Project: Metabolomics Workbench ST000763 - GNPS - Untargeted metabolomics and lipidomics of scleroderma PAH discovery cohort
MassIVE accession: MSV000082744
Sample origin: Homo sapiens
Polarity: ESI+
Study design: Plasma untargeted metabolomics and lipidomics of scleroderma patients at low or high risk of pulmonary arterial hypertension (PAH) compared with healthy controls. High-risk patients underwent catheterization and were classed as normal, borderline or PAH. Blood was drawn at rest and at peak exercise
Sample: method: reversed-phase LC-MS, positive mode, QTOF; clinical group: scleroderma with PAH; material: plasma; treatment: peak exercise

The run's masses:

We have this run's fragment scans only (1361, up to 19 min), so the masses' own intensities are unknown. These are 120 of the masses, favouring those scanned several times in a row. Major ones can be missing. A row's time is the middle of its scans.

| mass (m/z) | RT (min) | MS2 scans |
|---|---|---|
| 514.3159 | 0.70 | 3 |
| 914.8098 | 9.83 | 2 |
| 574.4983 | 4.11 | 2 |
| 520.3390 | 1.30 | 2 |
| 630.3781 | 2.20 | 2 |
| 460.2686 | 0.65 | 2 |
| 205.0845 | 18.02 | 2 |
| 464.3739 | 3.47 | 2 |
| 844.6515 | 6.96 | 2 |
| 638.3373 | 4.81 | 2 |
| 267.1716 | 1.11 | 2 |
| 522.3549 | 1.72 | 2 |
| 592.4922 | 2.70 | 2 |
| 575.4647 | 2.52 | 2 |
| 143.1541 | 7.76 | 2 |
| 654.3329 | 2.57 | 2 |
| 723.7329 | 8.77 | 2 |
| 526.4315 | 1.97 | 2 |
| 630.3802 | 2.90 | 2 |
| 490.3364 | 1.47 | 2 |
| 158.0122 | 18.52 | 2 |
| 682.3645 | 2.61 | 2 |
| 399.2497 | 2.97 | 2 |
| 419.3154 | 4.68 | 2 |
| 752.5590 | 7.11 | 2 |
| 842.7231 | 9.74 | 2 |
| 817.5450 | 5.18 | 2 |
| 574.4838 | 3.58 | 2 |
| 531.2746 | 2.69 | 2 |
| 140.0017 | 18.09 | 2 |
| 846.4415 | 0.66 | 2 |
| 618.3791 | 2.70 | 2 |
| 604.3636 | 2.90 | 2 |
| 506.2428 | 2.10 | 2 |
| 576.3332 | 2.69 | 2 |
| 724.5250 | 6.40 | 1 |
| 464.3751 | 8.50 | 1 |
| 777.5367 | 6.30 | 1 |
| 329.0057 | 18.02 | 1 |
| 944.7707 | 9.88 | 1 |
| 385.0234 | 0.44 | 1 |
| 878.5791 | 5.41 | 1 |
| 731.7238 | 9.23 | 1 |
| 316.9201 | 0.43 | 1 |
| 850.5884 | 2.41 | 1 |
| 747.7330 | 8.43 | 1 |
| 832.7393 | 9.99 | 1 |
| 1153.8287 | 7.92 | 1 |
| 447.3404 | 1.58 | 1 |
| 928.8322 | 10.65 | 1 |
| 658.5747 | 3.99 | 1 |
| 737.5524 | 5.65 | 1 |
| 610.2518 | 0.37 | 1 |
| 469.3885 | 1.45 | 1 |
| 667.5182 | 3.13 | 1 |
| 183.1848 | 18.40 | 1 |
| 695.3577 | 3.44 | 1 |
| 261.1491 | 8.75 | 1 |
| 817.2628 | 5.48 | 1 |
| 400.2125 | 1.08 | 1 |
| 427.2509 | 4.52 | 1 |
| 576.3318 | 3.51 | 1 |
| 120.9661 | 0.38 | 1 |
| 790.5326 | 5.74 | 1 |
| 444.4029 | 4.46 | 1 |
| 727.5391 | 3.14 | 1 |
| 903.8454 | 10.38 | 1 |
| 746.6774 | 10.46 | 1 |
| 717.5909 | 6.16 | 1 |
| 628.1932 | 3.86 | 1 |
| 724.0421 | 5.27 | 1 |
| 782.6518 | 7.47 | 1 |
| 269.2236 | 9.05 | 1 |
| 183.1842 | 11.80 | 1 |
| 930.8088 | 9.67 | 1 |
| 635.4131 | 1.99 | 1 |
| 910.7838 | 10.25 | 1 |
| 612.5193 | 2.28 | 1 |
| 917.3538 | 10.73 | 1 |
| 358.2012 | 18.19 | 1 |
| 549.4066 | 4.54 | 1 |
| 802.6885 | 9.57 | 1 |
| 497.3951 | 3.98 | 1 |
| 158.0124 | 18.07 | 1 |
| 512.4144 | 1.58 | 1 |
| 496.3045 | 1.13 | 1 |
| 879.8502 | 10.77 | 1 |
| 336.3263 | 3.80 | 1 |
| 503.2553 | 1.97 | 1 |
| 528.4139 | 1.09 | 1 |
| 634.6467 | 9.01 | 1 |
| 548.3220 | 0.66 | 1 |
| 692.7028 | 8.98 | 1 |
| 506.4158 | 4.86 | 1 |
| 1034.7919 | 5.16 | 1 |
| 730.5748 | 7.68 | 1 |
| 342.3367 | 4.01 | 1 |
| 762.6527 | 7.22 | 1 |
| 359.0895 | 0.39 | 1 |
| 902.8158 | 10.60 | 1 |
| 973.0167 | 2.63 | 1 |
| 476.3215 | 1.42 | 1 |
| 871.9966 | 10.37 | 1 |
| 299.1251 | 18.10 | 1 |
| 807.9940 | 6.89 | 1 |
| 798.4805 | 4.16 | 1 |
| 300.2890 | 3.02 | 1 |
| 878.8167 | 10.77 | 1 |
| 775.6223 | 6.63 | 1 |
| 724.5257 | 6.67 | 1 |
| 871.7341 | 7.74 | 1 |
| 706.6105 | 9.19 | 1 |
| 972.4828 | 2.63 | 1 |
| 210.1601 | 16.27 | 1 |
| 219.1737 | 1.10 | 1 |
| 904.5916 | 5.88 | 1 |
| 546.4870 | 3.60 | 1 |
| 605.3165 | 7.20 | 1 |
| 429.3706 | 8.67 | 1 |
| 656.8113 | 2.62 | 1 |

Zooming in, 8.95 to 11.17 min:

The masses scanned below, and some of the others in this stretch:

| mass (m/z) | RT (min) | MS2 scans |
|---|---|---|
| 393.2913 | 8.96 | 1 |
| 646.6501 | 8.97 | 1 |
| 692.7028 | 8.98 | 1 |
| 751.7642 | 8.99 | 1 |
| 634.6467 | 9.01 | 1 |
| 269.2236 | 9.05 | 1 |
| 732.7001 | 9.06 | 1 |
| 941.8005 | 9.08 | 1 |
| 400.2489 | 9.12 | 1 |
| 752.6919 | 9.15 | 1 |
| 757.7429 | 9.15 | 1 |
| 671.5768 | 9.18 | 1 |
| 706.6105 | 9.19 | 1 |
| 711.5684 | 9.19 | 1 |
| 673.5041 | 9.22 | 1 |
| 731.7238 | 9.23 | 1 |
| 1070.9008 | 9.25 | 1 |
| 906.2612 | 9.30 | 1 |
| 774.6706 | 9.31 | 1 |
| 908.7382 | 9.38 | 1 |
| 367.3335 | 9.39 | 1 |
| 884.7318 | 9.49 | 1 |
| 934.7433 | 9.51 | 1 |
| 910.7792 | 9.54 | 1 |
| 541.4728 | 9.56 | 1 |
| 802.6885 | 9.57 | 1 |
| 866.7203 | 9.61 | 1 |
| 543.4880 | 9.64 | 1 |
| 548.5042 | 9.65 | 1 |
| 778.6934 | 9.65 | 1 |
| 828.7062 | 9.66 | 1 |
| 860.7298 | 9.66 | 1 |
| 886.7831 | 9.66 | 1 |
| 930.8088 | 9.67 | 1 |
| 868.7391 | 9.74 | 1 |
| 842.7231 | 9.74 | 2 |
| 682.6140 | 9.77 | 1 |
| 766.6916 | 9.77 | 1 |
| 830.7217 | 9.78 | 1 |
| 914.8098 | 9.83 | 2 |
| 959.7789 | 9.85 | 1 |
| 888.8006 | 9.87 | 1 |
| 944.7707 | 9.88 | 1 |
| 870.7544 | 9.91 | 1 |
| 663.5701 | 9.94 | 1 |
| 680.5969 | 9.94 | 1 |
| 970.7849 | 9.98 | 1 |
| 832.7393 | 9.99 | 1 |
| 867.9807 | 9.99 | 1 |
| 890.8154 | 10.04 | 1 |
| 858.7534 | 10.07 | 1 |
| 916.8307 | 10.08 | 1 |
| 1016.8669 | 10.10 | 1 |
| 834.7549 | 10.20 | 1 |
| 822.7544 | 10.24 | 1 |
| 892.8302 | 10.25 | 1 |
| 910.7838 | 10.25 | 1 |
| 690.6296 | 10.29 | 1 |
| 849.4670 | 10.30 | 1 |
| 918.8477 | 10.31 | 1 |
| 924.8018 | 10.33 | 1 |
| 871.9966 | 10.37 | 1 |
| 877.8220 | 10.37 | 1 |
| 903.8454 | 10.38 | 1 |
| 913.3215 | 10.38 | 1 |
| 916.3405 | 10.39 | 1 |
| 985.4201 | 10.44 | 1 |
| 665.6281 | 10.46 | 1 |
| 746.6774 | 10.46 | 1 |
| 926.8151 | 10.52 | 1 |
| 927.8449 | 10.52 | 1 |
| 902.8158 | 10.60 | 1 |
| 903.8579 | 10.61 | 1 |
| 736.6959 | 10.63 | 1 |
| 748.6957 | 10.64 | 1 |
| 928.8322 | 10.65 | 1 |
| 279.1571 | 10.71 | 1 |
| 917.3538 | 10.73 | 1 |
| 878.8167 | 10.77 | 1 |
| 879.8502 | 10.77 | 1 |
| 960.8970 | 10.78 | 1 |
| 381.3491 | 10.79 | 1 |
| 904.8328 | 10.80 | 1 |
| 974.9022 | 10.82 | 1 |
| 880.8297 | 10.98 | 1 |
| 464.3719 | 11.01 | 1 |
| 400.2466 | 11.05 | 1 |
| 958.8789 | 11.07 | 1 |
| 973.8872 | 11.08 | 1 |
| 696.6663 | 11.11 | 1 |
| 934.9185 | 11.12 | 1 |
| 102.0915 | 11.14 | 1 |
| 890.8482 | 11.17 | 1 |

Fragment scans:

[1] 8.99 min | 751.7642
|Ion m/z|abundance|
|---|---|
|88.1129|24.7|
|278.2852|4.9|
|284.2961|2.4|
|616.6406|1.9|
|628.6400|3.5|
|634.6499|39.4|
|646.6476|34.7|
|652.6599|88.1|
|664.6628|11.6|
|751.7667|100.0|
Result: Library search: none. Ranked ion formulas (unconfirmed): C48H99N2O3+ 0.28. Low-mass fragments fit 88.1129 C5H14N+.

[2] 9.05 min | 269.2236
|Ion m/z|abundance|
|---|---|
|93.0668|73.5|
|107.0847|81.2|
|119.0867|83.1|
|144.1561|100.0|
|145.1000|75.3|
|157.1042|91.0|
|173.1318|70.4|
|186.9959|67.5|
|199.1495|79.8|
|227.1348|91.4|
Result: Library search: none. No formula scored well. Low-mass fragments fit 107.0847 C8H11+.

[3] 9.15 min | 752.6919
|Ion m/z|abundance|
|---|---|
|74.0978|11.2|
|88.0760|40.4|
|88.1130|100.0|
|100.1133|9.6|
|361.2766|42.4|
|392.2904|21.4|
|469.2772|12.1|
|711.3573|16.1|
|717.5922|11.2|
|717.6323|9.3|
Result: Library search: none. No formula scored well. Low-mass fragments fit 88.1130 C5H14N+, 88.0760 C4H10NO+.

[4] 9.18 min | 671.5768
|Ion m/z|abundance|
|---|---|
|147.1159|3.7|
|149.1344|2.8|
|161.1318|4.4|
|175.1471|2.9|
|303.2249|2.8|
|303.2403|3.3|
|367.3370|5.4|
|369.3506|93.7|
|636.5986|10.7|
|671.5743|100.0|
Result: Likely the lipid CE 20:5 (C47H74O2, [M+H]+). Confidence 0.73.
Peak assignments:
  671.5743: C47H75O2+ precursor
  369.3506: C27H45+
  367.3370: C27H43+
  161.1318: C12H17+

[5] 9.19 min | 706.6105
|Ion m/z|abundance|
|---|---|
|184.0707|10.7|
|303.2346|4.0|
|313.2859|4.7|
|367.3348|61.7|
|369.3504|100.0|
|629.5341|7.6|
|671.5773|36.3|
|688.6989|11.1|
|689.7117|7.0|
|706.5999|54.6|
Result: Likely the lipid CE 20:4;O (C47H76O3, [M+NH4]+). A better scan would help confirm this. Confidence 0.73.
Peak assignments:
  671.5773: C47H75O2+ (H2O + NH3 lost)
  369.3504: C27H45+
  367.3348: C27H43+

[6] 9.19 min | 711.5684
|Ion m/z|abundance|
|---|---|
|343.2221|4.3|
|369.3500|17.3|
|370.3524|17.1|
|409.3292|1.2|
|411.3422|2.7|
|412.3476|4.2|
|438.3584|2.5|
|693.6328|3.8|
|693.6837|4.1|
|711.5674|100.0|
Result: Comes out with scan 5, and the two masses fit one molecule, C47H76O3, as [M+NH4]+ there and [M+Na]+ here. So this ion is probably C47H76NaO3+.

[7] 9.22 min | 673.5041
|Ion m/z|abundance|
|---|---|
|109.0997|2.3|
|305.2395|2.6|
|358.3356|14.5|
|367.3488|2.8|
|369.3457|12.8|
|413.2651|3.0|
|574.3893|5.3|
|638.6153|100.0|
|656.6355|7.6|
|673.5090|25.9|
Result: Likely inorganic or metal-containing ion. A better scan would help confirm this. Confidence 0.78.

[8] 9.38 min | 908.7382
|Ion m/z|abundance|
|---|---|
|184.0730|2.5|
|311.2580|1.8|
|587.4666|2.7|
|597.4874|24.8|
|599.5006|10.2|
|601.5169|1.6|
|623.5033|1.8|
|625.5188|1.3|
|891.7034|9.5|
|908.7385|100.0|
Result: C57H98NO7+; most likely C57H94O7 as [M+NH4]+. No structure assigned. Confidence 0.97. Likely class: Glycerolipids.
Peak assignments:
  908.7385: C57H98NO7+ precursor
  891.7034: C57H95O7+ (NH3 lost)
  625.5188: C41H69O4+
  623.5033: C41H67O4+
  601.5169: C39H69O4+
  599.5006: C39H67O4+
  597.4874: C39H65O4+
  587.4666: C37H63O5+
  311.2580: C19H35O3+

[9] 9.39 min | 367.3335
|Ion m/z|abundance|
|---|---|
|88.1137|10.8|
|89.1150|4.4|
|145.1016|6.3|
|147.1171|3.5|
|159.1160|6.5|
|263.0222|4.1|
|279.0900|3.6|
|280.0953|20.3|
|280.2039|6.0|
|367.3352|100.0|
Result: Best ion formula, uncertain: C27H43+. A better scan would help confirm this.

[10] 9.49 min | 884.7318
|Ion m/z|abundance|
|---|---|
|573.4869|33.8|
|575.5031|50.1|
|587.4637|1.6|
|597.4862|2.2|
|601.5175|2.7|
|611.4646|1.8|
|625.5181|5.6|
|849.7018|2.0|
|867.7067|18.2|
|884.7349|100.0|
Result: Best ion formula, uncertain: C55H98NO7+.
Peak assignments:
  884.7349: C55H98NO7+ precursor
  867.7067: C55H95O7+ (NH3 lost)
  625.5181: C41H69O4+
  601.5175: C39H69O4+
  597.4862: C39H65O4+
  575.5031: C37H67O4+
  573.4869: C37H65O4+

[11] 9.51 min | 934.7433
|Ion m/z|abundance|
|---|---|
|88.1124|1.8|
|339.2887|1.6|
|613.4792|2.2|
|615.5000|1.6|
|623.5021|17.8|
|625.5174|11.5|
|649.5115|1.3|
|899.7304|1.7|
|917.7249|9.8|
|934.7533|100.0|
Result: C59H100NO7+; most likely C59H96O7 as [M+NH4]+. No structure assigned. Confidence 0.89.
Peak assignments:
  934.7533: C59H100NO7+ precursor
  917.7249: C59H97O7+ (NH3 lost)
  625.5174: C41H69O4+
  623.5021: C41H67O4+
  615.5000: C39H67O5+
  613.4792: C39H65O5+
  339.2887: C21H39O3+

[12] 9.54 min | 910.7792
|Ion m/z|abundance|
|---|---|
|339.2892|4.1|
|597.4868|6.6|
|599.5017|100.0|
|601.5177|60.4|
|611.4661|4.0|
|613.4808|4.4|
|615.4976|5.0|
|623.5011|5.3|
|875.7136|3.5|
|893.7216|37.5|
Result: C58H104NO6+; most likely C58H100O6 as [M+NH4]+. No structure assigned. Confidence 0.78. Likely class: Glycerolipids.
Peak assignments:
  623.5011: C41H67O4+
  615.4976: C39H67O5+
  613.4808: C39H65O5+
  601.5177: C39H69O4+
  599.5017: C39H67O4+
  597.4868: C39H65O4+
  339.2892: C21H39O3+

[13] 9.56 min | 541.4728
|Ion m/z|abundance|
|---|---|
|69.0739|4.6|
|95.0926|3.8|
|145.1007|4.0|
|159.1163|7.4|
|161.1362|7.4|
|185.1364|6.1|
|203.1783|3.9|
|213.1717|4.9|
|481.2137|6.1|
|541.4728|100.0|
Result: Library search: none. No formula scored well. Low-mass fragments fit 159.1163 C12H15+, 145.1007 C11H13+.

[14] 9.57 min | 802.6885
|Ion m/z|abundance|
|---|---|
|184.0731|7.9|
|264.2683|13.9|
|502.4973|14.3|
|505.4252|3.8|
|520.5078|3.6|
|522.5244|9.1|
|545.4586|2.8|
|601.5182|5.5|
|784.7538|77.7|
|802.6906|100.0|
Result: Best ion formula, uncertain: C50H92NO6+.

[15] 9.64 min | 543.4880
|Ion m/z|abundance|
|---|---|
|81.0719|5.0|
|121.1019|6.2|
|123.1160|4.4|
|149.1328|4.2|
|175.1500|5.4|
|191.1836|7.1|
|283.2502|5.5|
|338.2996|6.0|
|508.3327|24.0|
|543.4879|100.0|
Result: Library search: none. No formula scored well. Low-mass fragments fit 149.1328 C11H17+, 123.1160 C9H15+, 121.1019 C9H13+.

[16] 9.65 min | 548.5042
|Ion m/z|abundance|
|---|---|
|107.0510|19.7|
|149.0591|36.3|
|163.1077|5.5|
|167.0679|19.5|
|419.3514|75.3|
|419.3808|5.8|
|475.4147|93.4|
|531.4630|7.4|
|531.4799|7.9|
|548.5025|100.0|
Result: [M+NH4]+ of C35H62O3; probably Irganox 1076, CCCCCCCCCCCCCCCCCCOC(=O)CCc1cc(C(C)(C)C)c(O)c(C(C)(C)C)c1 or a near isomer. Confidence 0.87. Likely class: Fatty Acyls.
Peak assignments:
  548.5025: C35H66NO3+ precursor
  531.4799: C35H63O3+ (NH3 lost)
  475.4147: C31H55O3+ (C4H11N lost)
  419.3514: C27H47O3+
  149.0591: C9H9O2+
Chance of each structure for C35H62O3 [M+NH4]+:
  Irganox 1076, CCCCCCCCCCCCCCCCCCOC(=O)CCc1cc(C(C)(C)C)c(O)c(C(C)(C)C)c1: 0.38
  octadecyl 3-(2,3-ditert-butyl-4-hydroxyphenyl)propanoate, CCCCCCCCCCCCCCCCCCOC(=O)CCc1ccc(O)c(C(C)(C)C)c1C(C)(C)C: 0.03
  not listed: 0.59

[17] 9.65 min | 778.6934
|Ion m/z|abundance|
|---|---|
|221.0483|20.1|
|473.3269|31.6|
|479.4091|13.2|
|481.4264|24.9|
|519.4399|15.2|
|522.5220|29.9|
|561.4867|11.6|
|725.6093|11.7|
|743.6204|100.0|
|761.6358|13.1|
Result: Composition C48H92NO6+; not identified further.

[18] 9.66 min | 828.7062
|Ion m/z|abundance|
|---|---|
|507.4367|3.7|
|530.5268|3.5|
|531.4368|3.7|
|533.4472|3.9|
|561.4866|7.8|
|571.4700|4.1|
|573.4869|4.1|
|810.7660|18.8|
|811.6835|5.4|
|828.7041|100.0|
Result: Best ion formula, uncertain: C52H94NO6+.

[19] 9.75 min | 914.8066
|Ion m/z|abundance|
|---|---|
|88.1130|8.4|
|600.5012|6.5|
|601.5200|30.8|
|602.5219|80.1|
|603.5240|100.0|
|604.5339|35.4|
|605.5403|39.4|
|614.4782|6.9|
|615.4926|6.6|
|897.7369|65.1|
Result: Best ion formula, uncertain: C58H106NO6+. What was isolated is the M+2 isotope of that ion.

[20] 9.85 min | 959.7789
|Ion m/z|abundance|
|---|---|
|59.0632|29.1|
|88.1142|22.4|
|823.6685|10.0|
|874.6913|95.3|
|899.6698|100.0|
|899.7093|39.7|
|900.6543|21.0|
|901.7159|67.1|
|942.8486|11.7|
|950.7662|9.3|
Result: Best ion formula, uncertain: C61H103N2O6+. This ion alone may not settle the call. Confidence 0.72.
Peak assignments:
  901.7159: C58H95NO6+•
  899.7093: C59H95O6+ (C2H8N2 lost)
  874.6913: C56H92NO6+ (C5H11N lost)
  823.6685: C52H89NO6+•

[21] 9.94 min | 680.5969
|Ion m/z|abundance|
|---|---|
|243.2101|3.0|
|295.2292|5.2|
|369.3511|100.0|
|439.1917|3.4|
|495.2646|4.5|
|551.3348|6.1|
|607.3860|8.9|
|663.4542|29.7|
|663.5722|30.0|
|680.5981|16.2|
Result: C45H78NO3+; most likely C45H74O3 as [M+NH4]+. No structure assigned. Confidence 1.00.
Peak assignments:
  680.5981: C45H78NO3+ precursor
  663.5722: C45H75O3+ (NH3 lost)
  369.3511: C27H45+

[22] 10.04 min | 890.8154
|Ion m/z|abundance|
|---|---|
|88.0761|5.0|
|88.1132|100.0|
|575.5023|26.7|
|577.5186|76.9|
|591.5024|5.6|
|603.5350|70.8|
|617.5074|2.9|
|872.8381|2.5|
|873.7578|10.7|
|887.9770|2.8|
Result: Composition C56H108NO6+; not identified further. Confidence 1.00.
Peak assignments:
  603.5350: C39H71O4+
  577.5186: C37H69O4+
  575.5023: C37H67O4+

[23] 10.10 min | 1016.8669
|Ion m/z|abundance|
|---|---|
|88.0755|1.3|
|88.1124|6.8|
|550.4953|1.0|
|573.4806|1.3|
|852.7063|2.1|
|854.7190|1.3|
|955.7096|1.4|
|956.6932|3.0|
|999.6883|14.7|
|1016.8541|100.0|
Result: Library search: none. No formula scored well. Low-mass fragments fit 88.1124 C5H14N+, 88.0755 C4H10NO+.

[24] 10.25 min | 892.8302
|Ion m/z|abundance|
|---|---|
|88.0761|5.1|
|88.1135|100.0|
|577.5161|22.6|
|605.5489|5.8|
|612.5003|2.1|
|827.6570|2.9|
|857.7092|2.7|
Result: Composition C56H110NO6+; not identified further. A better scan would help confirm this.

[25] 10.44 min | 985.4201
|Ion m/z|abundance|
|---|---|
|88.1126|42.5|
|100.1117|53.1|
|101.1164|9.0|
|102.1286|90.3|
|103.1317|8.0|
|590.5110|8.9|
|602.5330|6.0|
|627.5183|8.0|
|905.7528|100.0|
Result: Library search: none. No formula scored well. Low-mass fragments fit 102.1286 C6H16N+, 100.1117 C6H14N+, 88.1126 C5H14N+.

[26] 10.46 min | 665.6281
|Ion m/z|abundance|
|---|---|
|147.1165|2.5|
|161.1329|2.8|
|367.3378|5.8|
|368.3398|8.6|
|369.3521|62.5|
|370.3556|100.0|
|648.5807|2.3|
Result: Composition C46H81O2+; not identified further.

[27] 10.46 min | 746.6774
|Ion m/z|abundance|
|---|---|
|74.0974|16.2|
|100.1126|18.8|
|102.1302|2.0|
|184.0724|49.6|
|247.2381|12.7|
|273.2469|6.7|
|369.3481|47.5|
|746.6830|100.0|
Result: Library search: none. No formula scored well. Low-mass fragments fit 100.1126 C6H14N+, 74.0974 C4H12N+.

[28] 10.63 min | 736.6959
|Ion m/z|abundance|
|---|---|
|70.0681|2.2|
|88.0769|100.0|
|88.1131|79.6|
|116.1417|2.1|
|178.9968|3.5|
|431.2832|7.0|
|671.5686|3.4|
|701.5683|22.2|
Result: Composition C50H90NO2+; not identified further. A better scan would help confirm this.

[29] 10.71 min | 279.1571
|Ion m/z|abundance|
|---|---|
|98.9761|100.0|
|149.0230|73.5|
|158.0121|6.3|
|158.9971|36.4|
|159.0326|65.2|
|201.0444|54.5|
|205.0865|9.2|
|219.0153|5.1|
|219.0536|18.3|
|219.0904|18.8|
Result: Reads as calcium adduct ion (CaC10H27N2O4+). Confidence 0.73.

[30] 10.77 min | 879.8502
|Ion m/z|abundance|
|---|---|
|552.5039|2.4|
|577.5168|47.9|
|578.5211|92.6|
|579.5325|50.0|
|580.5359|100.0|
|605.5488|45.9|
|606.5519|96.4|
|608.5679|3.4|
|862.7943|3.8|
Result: Best ion formula, uncertain: C55H111N2O5+. This ion alone may not settle the call. Some main peaks are unassigned, so the spectrum may be mixed.

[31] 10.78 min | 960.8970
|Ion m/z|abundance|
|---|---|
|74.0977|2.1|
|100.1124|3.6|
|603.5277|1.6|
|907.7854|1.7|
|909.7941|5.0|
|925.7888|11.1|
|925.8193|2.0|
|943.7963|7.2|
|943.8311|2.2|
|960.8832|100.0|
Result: Best ion formula, uncertain: C61H118NO6+.

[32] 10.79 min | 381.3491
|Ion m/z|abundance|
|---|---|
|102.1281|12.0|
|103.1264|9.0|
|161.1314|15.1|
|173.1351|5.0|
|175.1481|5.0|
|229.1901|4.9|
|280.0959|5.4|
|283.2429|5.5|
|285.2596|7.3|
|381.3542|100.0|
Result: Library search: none. No formula scored well. Low-mass fragments fit 102.1281 C6H16N+.

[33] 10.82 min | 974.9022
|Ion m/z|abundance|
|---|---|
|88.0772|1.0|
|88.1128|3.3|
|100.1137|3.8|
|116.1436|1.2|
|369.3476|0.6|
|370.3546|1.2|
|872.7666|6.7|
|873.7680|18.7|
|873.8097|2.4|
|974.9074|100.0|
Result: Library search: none. No formula scored well. Low-mass fragments fit 116.1436 C7H18N+, 88.1128 C5H14N+.

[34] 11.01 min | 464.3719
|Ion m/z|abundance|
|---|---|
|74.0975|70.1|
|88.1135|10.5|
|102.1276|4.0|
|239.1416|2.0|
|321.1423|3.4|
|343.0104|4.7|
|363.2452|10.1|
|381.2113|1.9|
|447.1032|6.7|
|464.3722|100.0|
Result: Best ion formula, uncertain: C28H50NO4+. A better scan would help confirm this.

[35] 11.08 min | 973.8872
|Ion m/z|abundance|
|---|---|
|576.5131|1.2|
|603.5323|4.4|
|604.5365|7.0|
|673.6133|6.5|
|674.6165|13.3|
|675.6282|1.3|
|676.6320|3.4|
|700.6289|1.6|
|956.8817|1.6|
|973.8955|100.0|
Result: Best ion formula, uncertain: C61H117N2O6+. This ion alone may not settle the call. Confidence 0.64.
Peak assignments:
  973.8955: C61H117N2O6+ precursor
  673.6133: C44H81O4+

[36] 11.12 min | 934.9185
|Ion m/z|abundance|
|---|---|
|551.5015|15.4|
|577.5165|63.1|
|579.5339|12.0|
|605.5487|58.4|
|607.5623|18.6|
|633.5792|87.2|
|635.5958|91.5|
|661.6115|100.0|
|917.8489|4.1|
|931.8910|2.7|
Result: Best ion formula, uncertain: C60H120NO5+.

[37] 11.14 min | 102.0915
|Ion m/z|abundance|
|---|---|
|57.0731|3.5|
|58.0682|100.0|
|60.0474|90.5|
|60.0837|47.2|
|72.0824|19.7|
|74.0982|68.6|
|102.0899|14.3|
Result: Best ion formula, uncertain: C5H12NO+.

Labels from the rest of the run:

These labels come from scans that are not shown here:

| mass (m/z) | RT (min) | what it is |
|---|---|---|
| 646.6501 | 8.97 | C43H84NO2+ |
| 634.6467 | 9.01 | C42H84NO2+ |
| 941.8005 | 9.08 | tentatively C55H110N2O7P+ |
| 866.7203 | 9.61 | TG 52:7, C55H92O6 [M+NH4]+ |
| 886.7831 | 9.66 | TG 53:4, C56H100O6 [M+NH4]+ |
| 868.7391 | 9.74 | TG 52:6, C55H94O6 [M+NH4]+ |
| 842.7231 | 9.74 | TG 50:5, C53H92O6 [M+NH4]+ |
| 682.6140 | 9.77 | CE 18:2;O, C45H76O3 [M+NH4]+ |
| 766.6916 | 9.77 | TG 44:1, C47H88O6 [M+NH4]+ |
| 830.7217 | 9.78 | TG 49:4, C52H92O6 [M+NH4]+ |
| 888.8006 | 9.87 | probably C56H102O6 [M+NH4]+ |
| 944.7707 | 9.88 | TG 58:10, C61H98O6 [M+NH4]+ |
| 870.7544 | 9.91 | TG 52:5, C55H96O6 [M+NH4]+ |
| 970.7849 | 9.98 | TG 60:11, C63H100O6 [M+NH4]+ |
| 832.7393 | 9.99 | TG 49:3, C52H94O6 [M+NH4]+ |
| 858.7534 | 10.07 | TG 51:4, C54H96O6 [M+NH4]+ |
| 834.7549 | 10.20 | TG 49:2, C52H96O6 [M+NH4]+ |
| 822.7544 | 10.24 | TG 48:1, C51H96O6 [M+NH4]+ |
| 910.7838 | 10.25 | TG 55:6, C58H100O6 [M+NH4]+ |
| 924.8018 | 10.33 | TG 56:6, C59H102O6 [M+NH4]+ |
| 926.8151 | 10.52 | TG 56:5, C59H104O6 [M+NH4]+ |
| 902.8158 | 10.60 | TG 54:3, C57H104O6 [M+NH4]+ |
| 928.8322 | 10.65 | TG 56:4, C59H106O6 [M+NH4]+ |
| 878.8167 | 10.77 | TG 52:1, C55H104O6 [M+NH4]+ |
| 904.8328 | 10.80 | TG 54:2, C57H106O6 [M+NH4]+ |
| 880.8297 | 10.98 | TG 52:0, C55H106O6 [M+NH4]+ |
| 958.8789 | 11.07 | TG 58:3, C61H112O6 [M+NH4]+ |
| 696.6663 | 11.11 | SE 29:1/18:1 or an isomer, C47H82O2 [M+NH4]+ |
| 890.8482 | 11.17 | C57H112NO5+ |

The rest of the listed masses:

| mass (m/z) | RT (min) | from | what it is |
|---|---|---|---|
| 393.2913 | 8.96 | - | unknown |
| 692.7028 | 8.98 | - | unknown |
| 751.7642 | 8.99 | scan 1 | unknown |
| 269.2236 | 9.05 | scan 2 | unknown |
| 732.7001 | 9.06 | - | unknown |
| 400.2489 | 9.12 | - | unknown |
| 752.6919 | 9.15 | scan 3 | unknown |
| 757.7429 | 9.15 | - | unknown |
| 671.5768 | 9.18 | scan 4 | likely CE 20:5, C47H74O2 [M+H]+ |
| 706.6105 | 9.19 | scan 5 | likely CE 20:4;O, C47H76O3 [M+NH4]+ |
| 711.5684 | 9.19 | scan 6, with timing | probably [M+Na]+ of the molecule that gives 706.6105 (likely CE 20:4;O) |
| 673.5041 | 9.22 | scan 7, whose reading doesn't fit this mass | unknown |
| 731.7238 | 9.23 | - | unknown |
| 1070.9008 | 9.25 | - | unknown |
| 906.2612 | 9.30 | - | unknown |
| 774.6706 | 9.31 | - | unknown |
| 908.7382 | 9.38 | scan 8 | probably C57H94O7 [M+NH4]+ |
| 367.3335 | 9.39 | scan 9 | tentatively C27H43+ |
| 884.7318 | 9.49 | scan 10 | tentatively C55H98NO7+ |
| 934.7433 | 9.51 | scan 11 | probably C59H96O7 [M+NH4]+ |
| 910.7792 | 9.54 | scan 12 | probably C58H100O6 [M+NH4]+ |
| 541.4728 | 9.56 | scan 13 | unknown |
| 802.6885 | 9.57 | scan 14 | tentatively C50H92NO6+ |
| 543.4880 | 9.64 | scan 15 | unknown |
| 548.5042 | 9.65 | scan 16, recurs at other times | likely Irganox 1076 or an isomer, C35H62O3 [M+NH4]+, usually a lab contaminant (perhaps background, or a peak's tail) |
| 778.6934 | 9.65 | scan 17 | probably C48H92NO6+ |
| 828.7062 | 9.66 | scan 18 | tentatively C52H94NO6+ |
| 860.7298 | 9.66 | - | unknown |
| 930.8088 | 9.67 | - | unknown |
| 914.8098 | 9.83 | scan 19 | perhaps an isotope peak of C58H106NO6+ |
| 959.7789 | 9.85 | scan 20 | tentatively C61H103N2O6+ |
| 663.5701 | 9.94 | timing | probably [M+H]+ of the molecule that gives 680.5969 (C45H74O3) |
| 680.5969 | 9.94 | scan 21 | probably C45H74O3 [M+NH4]+ |
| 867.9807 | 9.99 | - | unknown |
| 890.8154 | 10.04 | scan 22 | C56H108NO6+ |
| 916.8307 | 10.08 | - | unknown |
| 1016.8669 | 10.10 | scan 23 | unknown |
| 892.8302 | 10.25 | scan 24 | probably C56H110NO6+ |
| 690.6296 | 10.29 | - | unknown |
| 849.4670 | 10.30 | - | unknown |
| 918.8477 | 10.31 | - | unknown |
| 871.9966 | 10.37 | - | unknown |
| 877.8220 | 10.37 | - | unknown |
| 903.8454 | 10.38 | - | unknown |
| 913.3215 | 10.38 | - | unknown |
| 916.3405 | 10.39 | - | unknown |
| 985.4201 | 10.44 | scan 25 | unknown |
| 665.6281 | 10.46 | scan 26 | probably C46H81O2+ |
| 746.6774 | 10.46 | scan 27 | unknown |
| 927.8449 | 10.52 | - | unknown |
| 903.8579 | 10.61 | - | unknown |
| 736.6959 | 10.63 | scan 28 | probably C50H90NO2+ |
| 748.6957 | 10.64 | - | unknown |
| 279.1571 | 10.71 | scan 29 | probably a calcium adduct ion |
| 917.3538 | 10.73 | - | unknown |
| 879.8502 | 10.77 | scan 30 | tentatively C55H111N2O5+ (the spectrum may be mixed) |
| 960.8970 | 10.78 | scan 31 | tentatively C61H118NO6+ |
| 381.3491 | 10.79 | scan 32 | unknown |
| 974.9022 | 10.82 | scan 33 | unknown |
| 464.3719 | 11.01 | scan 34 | tentatively C28H50NO4+ |
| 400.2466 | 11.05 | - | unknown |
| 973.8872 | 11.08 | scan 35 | tentatively C61H117N2O6+ |
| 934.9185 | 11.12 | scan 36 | tentatively C60H120NO5+ |
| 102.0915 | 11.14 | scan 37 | tentatively C5H12NO+ |

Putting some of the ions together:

- At 9.19 min, 2 masses probably come from one molecule, likely CE 20:4;O (C47H76O3): 706.6105 [M+NH4]+ and 711.5684 [M+Na]+.
- At 9.94 min, 2 masses probably come from one molecule, C45H74O3: 680.5969 [M+NH4]+ and 663.5701 [M+H]+.